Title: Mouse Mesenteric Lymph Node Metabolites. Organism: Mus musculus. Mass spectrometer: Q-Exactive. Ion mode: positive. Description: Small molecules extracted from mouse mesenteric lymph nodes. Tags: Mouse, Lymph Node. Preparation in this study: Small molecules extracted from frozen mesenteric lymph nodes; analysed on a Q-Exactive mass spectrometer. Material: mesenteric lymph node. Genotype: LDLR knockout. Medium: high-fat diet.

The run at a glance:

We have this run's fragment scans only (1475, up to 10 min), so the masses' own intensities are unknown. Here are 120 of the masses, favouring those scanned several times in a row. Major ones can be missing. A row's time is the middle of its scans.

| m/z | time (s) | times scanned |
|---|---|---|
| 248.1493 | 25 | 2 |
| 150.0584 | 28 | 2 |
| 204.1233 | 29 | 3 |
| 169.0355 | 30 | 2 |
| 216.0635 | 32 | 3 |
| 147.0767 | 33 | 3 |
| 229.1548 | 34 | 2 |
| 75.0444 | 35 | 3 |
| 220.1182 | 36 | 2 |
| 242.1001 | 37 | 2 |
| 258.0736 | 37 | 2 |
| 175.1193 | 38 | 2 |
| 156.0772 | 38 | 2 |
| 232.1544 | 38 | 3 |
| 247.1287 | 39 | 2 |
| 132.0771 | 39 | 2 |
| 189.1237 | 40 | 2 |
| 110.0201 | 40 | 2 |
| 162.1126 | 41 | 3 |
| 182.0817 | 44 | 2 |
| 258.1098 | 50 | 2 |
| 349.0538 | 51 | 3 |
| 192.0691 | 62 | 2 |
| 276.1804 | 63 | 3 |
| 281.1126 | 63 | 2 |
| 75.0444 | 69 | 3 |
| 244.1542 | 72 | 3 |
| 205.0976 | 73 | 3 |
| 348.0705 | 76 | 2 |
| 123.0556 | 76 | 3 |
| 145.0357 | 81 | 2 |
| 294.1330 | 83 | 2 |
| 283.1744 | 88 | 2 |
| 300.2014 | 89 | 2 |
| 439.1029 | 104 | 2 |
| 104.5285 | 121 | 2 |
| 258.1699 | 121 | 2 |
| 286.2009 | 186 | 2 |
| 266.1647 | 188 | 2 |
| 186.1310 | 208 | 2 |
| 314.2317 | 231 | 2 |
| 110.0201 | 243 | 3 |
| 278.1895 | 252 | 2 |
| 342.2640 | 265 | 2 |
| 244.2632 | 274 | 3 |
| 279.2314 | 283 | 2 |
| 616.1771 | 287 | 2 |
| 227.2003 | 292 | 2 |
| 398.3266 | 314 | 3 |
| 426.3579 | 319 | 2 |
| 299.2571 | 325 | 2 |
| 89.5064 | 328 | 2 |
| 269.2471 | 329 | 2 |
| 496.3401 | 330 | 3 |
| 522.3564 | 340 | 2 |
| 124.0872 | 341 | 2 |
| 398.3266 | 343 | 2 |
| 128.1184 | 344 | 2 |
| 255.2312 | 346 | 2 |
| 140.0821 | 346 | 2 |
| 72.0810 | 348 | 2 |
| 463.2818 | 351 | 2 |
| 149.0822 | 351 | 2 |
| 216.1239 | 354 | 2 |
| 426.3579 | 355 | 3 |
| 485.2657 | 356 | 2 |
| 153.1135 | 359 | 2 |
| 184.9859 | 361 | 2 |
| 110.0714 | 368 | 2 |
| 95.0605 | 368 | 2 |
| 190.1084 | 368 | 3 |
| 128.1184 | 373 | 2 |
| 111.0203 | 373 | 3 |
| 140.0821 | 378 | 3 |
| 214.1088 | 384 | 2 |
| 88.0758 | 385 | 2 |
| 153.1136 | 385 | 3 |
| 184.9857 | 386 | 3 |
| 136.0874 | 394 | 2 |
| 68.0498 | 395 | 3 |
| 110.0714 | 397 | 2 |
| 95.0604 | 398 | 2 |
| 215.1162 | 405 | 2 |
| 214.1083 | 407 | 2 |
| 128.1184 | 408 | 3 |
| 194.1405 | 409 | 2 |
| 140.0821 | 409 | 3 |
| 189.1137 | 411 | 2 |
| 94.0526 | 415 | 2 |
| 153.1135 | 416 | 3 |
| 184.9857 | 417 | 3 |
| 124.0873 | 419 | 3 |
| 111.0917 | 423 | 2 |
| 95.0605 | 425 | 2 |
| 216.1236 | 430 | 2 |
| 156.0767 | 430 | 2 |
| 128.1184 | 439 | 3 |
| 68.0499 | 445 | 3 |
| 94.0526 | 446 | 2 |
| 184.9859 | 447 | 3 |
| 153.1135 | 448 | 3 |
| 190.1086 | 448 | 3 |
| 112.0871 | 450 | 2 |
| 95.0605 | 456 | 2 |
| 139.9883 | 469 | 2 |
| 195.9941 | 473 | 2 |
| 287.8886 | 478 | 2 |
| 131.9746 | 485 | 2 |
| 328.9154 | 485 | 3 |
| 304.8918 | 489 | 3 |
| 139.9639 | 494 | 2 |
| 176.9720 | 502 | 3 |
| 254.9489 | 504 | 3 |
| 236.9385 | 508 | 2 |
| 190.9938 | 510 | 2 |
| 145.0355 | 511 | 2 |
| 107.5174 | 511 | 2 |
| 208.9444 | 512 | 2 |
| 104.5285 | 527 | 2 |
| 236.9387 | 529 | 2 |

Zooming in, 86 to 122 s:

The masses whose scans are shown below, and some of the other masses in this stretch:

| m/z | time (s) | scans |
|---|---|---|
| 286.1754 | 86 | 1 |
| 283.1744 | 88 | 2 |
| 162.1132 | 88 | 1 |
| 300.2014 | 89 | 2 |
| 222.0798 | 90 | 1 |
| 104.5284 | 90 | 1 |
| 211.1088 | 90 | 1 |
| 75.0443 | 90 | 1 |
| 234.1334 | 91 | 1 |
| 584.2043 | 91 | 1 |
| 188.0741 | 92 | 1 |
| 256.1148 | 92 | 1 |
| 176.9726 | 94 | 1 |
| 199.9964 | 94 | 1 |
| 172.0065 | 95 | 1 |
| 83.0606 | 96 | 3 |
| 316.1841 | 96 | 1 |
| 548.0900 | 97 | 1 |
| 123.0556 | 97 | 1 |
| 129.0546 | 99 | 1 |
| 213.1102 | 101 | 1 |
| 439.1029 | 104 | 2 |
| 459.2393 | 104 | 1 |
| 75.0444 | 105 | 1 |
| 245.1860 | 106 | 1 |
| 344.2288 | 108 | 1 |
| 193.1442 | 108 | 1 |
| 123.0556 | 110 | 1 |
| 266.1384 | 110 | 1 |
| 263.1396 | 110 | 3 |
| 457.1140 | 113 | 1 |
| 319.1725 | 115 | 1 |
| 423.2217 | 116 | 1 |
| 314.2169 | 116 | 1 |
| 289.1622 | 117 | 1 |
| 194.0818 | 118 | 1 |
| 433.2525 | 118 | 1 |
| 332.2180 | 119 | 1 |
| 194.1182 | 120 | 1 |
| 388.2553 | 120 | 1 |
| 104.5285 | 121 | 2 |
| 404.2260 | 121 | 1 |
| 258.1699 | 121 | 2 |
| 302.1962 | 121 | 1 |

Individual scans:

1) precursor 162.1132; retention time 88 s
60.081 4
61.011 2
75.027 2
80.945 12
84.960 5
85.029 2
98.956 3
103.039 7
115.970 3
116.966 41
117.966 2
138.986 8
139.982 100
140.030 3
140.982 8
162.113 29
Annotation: Ion formula C7H16NO3+; adduct and structure open. Much of the strong signal is not assigned to this ion.

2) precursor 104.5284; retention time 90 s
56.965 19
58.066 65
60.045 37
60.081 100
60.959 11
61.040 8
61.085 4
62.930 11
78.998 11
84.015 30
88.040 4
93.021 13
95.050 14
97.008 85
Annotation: No confident formula. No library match.

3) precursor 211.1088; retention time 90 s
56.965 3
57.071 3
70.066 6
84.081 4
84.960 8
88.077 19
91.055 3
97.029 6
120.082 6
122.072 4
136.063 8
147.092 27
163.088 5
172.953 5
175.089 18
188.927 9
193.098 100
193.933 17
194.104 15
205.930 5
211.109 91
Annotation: Ion C10H15N2O3+, likely [M+H]+ of C10H14N2O3; structure open. Confidence 0.86.
Peak assignments: 211.109 = C10H15N2O3+ precursor; 194.104 = C10H14N2O2+•; 193.098 = C10H13N2O2+ loss of H2O; 147.092 = C9H11N2+ loss of CH2O2 + H2O; 97.029 = C5H5O2+; 88.077 = C4H10NO+; 70.066 = C4H8N+

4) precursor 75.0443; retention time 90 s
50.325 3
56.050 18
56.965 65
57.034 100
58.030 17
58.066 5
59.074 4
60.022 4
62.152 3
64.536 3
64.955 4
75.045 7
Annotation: Ion C3H7O2+, likely [M+H]+ of C3H6O2; structure open. This scan alone may not settle the call. Confidence 0.91.
Structure candidates, most likely first: 0.27 propionate, CCC(=O)O as [M+H]+; 0.11 Reuterin, O=CCCO as [M+H]+; 0.10 Hydroxyacetone, CC(=O)CO as [M+H]+; 0.04 Glycerol, OCC(O)CO as [M+H-H2O]+; 0.48 not listed
Peak assignments: 75.045 = C3H7O2+ precursor; 57.034 = C3H5O+ loss of H2O

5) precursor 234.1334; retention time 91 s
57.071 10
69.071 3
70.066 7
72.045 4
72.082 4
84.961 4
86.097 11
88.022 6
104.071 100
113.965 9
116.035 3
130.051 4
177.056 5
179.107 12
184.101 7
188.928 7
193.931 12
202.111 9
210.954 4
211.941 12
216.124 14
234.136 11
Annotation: [M+H]+ of C10H19NO5; best candidate, uncertain: Methyl pantothenate, COC(=O)CCNC(=O)C(O)C(C)(C)CO. Confidence 0.54. Class: Carboxylic acids and derivatives.
Structure candidates for C10H19NO5 [M+H]+, most likely first: 0.54 Methyl pantothenate, COC(=O)CCNC(=O)C(O)C(C)(C)CO; 0.46 not listed
Peak assignments: 234.136 = C10H20NO5+ precursor; 216.124 = C10H18NO4+ loss of H2O; 104.071 = C4H10NO2+; 86.097 = C5H12N+; 70.066 = C4H8N+; 57.071 = C4H9+

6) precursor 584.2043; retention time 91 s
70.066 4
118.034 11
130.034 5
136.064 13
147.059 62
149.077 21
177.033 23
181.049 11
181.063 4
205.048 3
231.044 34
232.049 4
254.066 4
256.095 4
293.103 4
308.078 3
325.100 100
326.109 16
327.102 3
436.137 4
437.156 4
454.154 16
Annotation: Best ion formula, uncertain: C21H38N5O10S2+. Confidence 0.52.
Peak assignments: 181.049 = C9H9O4+; 147.059 = C5H11N2OS+; 136.064 = C7H8N2O+•

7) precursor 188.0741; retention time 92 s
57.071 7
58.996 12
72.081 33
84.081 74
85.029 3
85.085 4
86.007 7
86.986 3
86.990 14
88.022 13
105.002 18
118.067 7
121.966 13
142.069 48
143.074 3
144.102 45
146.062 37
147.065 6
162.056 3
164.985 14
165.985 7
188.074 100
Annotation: Ion C8H14NO2S+, likely [M+H]+ of C8H13NO2S; structure open. Confidence 0.73. Class: Carboxylic acids and derivatives.
Structure candidates for C8H13NO2S [M+H]+, most likely first: 0.14 2-butan-2-yl-4,5-dihydro-1,3-thiazole-4-carboxylic acid, CCC(C)C1=NC(C(=O)O)CS1; 0.13 CC(C)CC1=NC(C(=O)O)CS1; 0.11 CCCCC1=NC(C(=O)O)CS1 (in silico); 0.62 not listed
Peak assignments: 188.074 = C8H14NO2S+ precursor; 144.102 = C7H14NO2+ loss of CS; 142.069 = C7H12NS+ loss of CH2O2; 88.022 = C3H6NS+; 86.990 = C3H3OS+; 86.007 = C3H4NS+; 84.081 = C5H10N+; 72.081 = C4H10N+; 58.996 = C2H3S+; 57.071 = C4H9+

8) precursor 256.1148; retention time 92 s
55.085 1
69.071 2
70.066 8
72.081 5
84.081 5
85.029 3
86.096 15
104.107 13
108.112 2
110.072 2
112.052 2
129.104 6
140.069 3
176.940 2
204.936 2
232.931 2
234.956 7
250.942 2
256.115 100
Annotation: Comes out with scan 5, and the two masses fit one molecule, C10H19NO5, as [M+H]+ there and [M+Na]+ here. [M+Na]+ of C10H19NO5; best candidate, uncertain: Methyl pantothenate, COC(=O)CCNC(=O)C(O)C(C)(C)CO. This ion alone may not settle the call. Confidence 0.51.
Peak assignments: 256.115 = C10H19NNaO5+ precursor; 140.069 = C5H11NNaO2+; 104.107 = C5H14NO+; 86.096 = C5H12N+; 85.029 = C4H5O2+; 84.081 = C5H10N+; 72.081 = C4H10N+; 70.066 = C4H8N+; 69.071 = C5H9+

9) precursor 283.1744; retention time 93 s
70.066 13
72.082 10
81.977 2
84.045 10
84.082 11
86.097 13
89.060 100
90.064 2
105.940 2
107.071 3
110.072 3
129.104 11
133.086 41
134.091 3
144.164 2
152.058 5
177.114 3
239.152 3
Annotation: Small ions: 89.060 C4H9O2+, 86.097 C5H12N+, 84.082 C5H10N+, 84.045 C4H6NO+, 72.082 C4H10N+, 70.066 C4H8N+. No confident formula. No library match.

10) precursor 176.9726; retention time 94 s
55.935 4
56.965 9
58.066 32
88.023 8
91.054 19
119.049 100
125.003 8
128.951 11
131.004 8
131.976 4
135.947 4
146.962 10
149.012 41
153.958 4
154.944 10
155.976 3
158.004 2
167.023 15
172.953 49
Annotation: No confident formula. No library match.

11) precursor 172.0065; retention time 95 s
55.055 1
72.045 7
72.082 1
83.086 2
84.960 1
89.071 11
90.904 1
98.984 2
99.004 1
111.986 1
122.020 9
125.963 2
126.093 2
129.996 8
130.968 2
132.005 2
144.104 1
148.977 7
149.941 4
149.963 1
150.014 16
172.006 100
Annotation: Best ion formula, uncertain: C6H6NO3S+.

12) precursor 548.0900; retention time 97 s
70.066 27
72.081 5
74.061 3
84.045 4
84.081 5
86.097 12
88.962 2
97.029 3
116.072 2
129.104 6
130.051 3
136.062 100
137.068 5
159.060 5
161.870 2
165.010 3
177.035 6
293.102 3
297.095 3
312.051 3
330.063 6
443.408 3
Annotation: Small ions: 86.097 C5H12N+, 84.081 C5H10N+, 70.066 C4H8N+. No confident formula. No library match.

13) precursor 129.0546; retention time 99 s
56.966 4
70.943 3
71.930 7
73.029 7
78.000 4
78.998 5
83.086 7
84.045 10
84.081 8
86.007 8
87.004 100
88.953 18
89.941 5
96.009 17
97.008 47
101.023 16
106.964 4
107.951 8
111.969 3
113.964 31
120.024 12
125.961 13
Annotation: Best ion formula, uncertain: C6H9O3+. The call may need more than this one scan. Much of the strong signal is not assigned to this ion.

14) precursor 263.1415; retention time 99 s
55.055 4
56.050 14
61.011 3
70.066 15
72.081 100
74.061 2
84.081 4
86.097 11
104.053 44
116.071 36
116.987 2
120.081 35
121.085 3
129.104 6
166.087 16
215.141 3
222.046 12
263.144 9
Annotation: Ion C11H23N2O3S+, likely [M+H]+ of C11H22N2O3S; structure open. Confidence 0.94.
Structure candidates for C11H22N2O3S [M+H]+, most likely first: 0.10 methionylisoleucine, CCC(C)C(NC(=O)C(N)CCSC)C(=O)O; 0.90 not listed
Peak assignments: 263.144 = C11H23N2O3S+ precursor; 166.087 = C9H12NO2+; 129.104 = C6H13N2O+; 120.081 = C8H10N+; 116.071 = C5H10NO2+; 104.053 = C4H10NS+; 86.097 = C5H12N+; 72.081 = C4H10N+; 70.066 = C4H8N+; 56.050 = C3H6N+

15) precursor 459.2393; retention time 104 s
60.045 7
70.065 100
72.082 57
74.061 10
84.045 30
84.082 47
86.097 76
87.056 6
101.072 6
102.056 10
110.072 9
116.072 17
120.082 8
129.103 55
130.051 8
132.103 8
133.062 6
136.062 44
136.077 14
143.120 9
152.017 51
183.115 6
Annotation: Small ions: 136.077 C8H10NO+, 120.082 C8H10N+, 116.072 C5H10NO2+, 102.056 C4H8NO2+, 101.072 C4H9N2O+, 87.056 C3H7N2O+, 86.097 C5H12N+, 84.082 C5H10N+, 84.045 C4H6NO+, 74.061 C3H8NO+, 72.082 C4H10N+, 70.065 C4H8N+, 60.045 C2H6NO+. No confident formula. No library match.

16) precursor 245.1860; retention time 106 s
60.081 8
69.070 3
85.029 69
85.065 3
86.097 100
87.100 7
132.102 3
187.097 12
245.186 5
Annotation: Tentatively Leucylleucine, CC(C)CC(N)C(=O)NC(CC(C)C)C(=O)O or a related isomer (C12H24N2O3, [M+H]+). Confidence 0.55. Class: Carboxylic acids and derivatives.
Peak assignments: 245.186 = C12H25N2O3+ precursor; 86.097 = C5H12N+; 85.029 = C4H5O2+; 60.081 = C3H10N+

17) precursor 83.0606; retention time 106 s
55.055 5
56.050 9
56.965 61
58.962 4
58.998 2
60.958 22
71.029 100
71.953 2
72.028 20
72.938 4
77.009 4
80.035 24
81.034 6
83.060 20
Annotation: Best ion formula, uncertain: C4H7N2+. The call may need more than this one scan. Much of the strong signal is not assigned to this ion.

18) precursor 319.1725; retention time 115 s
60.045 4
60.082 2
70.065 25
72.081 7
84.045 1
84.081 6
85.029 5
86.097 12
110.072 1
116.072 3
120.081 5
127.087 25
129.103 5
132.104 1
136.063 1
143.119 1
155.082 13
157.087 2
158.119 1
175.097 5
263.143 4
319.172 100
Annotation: Small ions: 120.081 C8H10N+, 116.072 C5H10NO2+, 86.097 C5H12N+, 85.029 C4H5O2+, 84.081 C5H10N+, 72.081 C4H10N+, 70.065 C4H8N+, 60.082 C3H10N+, 60.045 C2H6NO+. No confident formula. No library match.

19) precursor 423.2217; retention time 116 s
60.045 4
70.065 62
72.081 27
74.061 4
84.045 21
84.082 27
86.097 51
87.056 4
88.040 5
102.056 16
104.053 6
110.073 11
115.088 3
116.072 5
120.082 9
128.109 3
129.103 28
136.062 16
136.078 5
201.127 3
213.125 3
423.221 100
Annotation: Small ions: 116.072 C5H10NO2+, 88.040 C3H6NO2+, 87.056 C3H7N2O+, 86.097 C5H12N+, 84.082 C5H10N+, 84.045 C4H6NO+, 74.061 C3H8NO+, 72.081 C4H10N+, 70.065 C4H8N+, 60.045 C2H6NO+. No confident formula. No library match.

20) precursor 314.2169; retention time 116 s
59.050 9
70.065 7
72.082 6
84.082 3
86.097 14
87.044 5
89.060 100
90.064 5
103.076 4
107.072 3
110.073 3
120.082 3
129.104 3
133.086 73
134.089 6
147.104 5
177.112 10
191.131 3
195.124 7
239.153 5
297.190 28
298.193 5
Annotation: Ion C13H32NO7+, likely [M+NH4]+ of C13H28O7; structure open. Confidence 0.98.
Peak assignments: 297.190 = C13H29O7+ loss of NH3; 195.124 = C8H19O5+; 133.086 = C6H13O3+; 89.060 = C4H9O2+; 87.044 = C4H7O2+; 59.050 = C3H7O+

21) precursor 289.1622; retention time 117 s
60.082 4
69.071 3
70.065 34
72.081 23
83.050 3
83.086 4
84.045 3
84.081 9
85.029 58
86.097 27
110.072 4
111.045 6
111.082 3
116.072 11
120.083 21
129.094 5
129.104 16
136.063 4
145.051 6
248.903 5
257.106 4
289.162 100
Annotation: Small ions: 111.082 C7H11O+, 86.097 C5H12N+, 85.029 C4H5O2+, 84.081 C5H10N+, 84.045 C4H6NO+, 83.086 C6H11+, 83.050 C5H7O+, 72.081 C4H10N+, 70.065 C4H8N+, 69.071 C5H9+, 60.082 C3H10N+. No confident formula. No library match.

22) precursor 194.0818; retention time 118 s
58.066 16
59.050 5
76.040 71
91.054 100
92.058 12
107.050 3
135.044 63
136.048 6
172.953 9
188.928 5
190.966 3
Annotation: Phenylacetylglycine, O=C(O)CNC(=O)Cc1ccccc1; C10H11NO3, [M+H]+. No standard was run. Confidence 0.91. Class: Carboxylic acids and derivatives.
Structure candidates for C10H11NO3 [M+H]+, most likely first: 0.91 Phenylacetylglycine, O=C(O)CNC(=O)Cc1ccccc1; 0.09 not listed
Peak assignments: 135.044 = C8H7O2+ loss of C2H5NO; 91.054 = C7H7+ benzyl/tropylium; 76.040 = C2H6NO2+; 59.050 = C3H7O+; 58.066 = C3H8N+

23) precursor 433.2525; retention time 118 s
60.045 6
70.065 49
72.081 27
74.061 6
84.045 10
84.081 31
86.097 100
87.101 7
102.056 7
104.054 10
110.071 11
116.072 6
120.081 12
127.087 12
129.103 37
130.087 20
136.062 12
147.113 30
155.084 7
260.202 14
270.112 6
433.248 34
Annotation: Small ions: 120.081 C8H10N+, 116.072 C5H10NO2+, 102.056 C4H8NO2+, 86.097 C5H12N+, 84.081 C5H10N+, 84.045 C4H6NO+, 74.061 C3H8NO+, 72.081 C4H10N+, 70.065 C4H8N+, 60.045 C2H6NO+. Ranked ion formulas (unconfirmed): C24H37N2O3S+ 0.29. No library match.

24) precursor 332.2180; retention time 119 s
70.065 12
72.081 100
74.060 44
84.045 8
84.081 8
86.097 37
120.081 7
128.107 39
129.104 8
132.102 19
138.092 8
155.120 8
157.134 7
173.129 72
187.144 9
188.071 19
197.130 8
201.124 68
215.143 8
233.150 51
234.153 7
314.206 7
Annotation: Ion C15H30N3O5+, likely [M+H]+ of C15H29N3O5; structure open. Confidence 0.99. Class: Polypeptides.
Structure candidates for C15H29N3O5 [M+H]+, most likely first: 0.13 Val-Thr-Leu, CC(C)CC(NC(=O)C(NC(=O)C(N)C(C)C)C(C)O)C(=O)O; 0.05 Val-Thr-Ile, CCC(C)C(NC(=O)C(NC(=O)C(N)C(C)C)C(C)O)C(=O)O; 0.82 not listed
Peak assignments: 314.206 = C15H28N3O4+ loss of H2O; 233.150 = C10H21N2O4+ loss of C5H9NO; 201.124 = C9H17N2O3+; 197.130 = C10H17N2O2+; 187.144 = C9H19N2O2+; 173.129 = C8H17N2O2+; 157.134 = C8H17N2O+; 138.092 = C8H12NO+; 132.102 = C6H14NO2+; 128.107 = C7H14NO+; 120.081 = C8H10N+; 86.097 = C5H12N+; 84.081 = C5H10N+; 84.045 = C4H6NO+; 74.060 = C3H8NO+; 72.081 = C4H10N+; 70.065 = C4H8N+

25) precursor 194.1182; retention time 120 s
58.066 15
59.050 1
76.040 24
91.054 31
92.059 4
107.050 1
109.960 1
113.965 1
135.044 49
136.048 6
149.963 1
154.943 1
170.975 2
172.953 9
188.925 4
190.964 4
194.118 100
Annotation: Ion formula C11H16NO2+; adduct and structure open. Confidence 1.00.
Peak assignments: 194.118 = C11H16NO2+ precursor; 135.044 = C8H7O2+ loss of C3H9N; 91.054 = C7H7+; 76.040 = C2H6NO2+; 58.066 = C3H8N+

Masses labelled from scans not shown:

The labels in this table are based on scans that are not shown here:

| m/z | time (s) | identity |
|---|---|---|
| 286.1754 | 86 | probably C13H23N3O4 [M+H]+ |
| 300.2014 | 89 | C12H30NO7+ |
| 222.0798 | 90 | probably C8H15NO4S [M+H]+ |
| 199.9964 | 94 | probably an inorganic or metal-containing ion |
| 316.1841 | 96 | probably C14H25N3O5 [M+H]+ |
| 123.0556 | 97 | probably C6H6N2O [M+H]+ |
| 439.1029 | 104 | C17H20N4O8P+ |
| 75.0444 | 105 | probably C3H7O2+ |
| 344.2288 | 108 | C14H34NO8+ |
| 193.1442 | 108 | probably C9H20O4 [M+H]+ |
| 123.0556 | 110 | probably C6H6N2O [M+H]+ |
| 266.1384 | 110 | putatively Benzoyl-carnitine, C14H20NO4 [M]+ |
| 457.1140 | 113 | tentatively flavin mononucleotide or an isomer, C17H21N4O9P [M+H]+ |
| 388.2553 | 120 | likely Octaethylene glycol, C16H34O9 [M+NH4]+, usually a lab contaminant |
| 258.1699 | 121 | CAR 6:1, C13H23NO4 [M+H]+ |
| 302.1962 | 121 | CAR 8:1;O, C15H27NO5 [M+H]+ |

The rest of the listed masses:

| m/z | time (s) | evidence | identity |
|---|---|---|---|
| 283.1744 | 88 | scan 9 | unlabelled |
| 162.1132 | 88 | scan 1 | probably C7H16NO3+ (the spectrum may be mixed) |
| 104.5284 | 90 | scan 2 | unlabelled |
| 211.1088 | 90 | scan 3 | probably C10H14N2O3 [M+H]+ |
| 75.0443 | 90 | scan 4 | probably C3H6O2 [M+H]+ |
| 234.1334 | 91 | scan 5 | tentatively Methyl pantothenate, C10H19NO5 [M+H]+ |
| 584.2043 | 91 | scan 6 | tentatively C21H38N5O10S2+ |
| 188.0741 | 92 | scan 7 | probably C8H13NO2S [M+H]+ |
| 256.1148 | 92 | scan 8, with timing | probably [M+Na]+ of the molecule that gives 234.1334 (tentatively Methyl pantothenate) |
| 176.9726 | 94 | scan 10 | unlabelled |
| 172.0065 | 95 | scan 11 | tentatively C6H6NO3S+ |
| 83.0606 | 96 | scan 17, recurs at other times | tentatively C4H7N2+ (the spectrum may be mixed) (perhaps background, or a peak's tail) |
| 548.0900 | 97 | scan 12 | unlabelled |
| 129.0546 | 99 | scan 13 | tentatively C6H9O3+ (the spectrum may be mixed) |
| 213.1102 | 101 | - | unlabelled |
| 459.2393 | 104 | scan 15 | unlabelled |
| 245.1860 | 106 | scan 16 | tentatively Leucylleucine or an isomer, C12H24N2O3 [M+H]+ |
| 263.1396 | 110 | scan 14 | probably C11H22N2O3S [M+H]+ |
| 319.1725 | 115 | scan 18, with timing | probably [M+Na]+ of the molecule that gives 314.2169 (C13H28O7) |
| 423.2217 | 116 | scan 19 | unlabelled |
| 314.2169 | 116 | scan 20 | probably C13H28O7 [M+NH4]+ |
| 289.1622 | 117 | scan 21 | unlabelled |
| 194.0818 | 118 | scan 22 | Phenylacetylglycine, C10H11NO3 [M+H]+ |
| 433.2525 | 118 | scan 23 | unlabelled |
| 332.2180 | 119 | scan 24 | probably C15H29N3O5 [M+H]+ |
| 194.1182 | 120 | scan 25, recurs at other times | C11H16NO2+ (perhaps background, or a peak's tail) |
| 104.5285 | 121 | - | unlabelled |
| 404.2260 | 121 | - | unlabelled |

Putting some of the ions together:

- At 91 s, 2 masses probably come from one molecule, tentatively Methyl pantothenate (C10H19NO5): 234.1334 [M+H]+ and 256.1148 [M+Na]+.
- At 116 s, 2 masses probably come from one molecule, C13H28O7: 314.2169 [M+NH4]+ and 319.1725 [M+Na]+.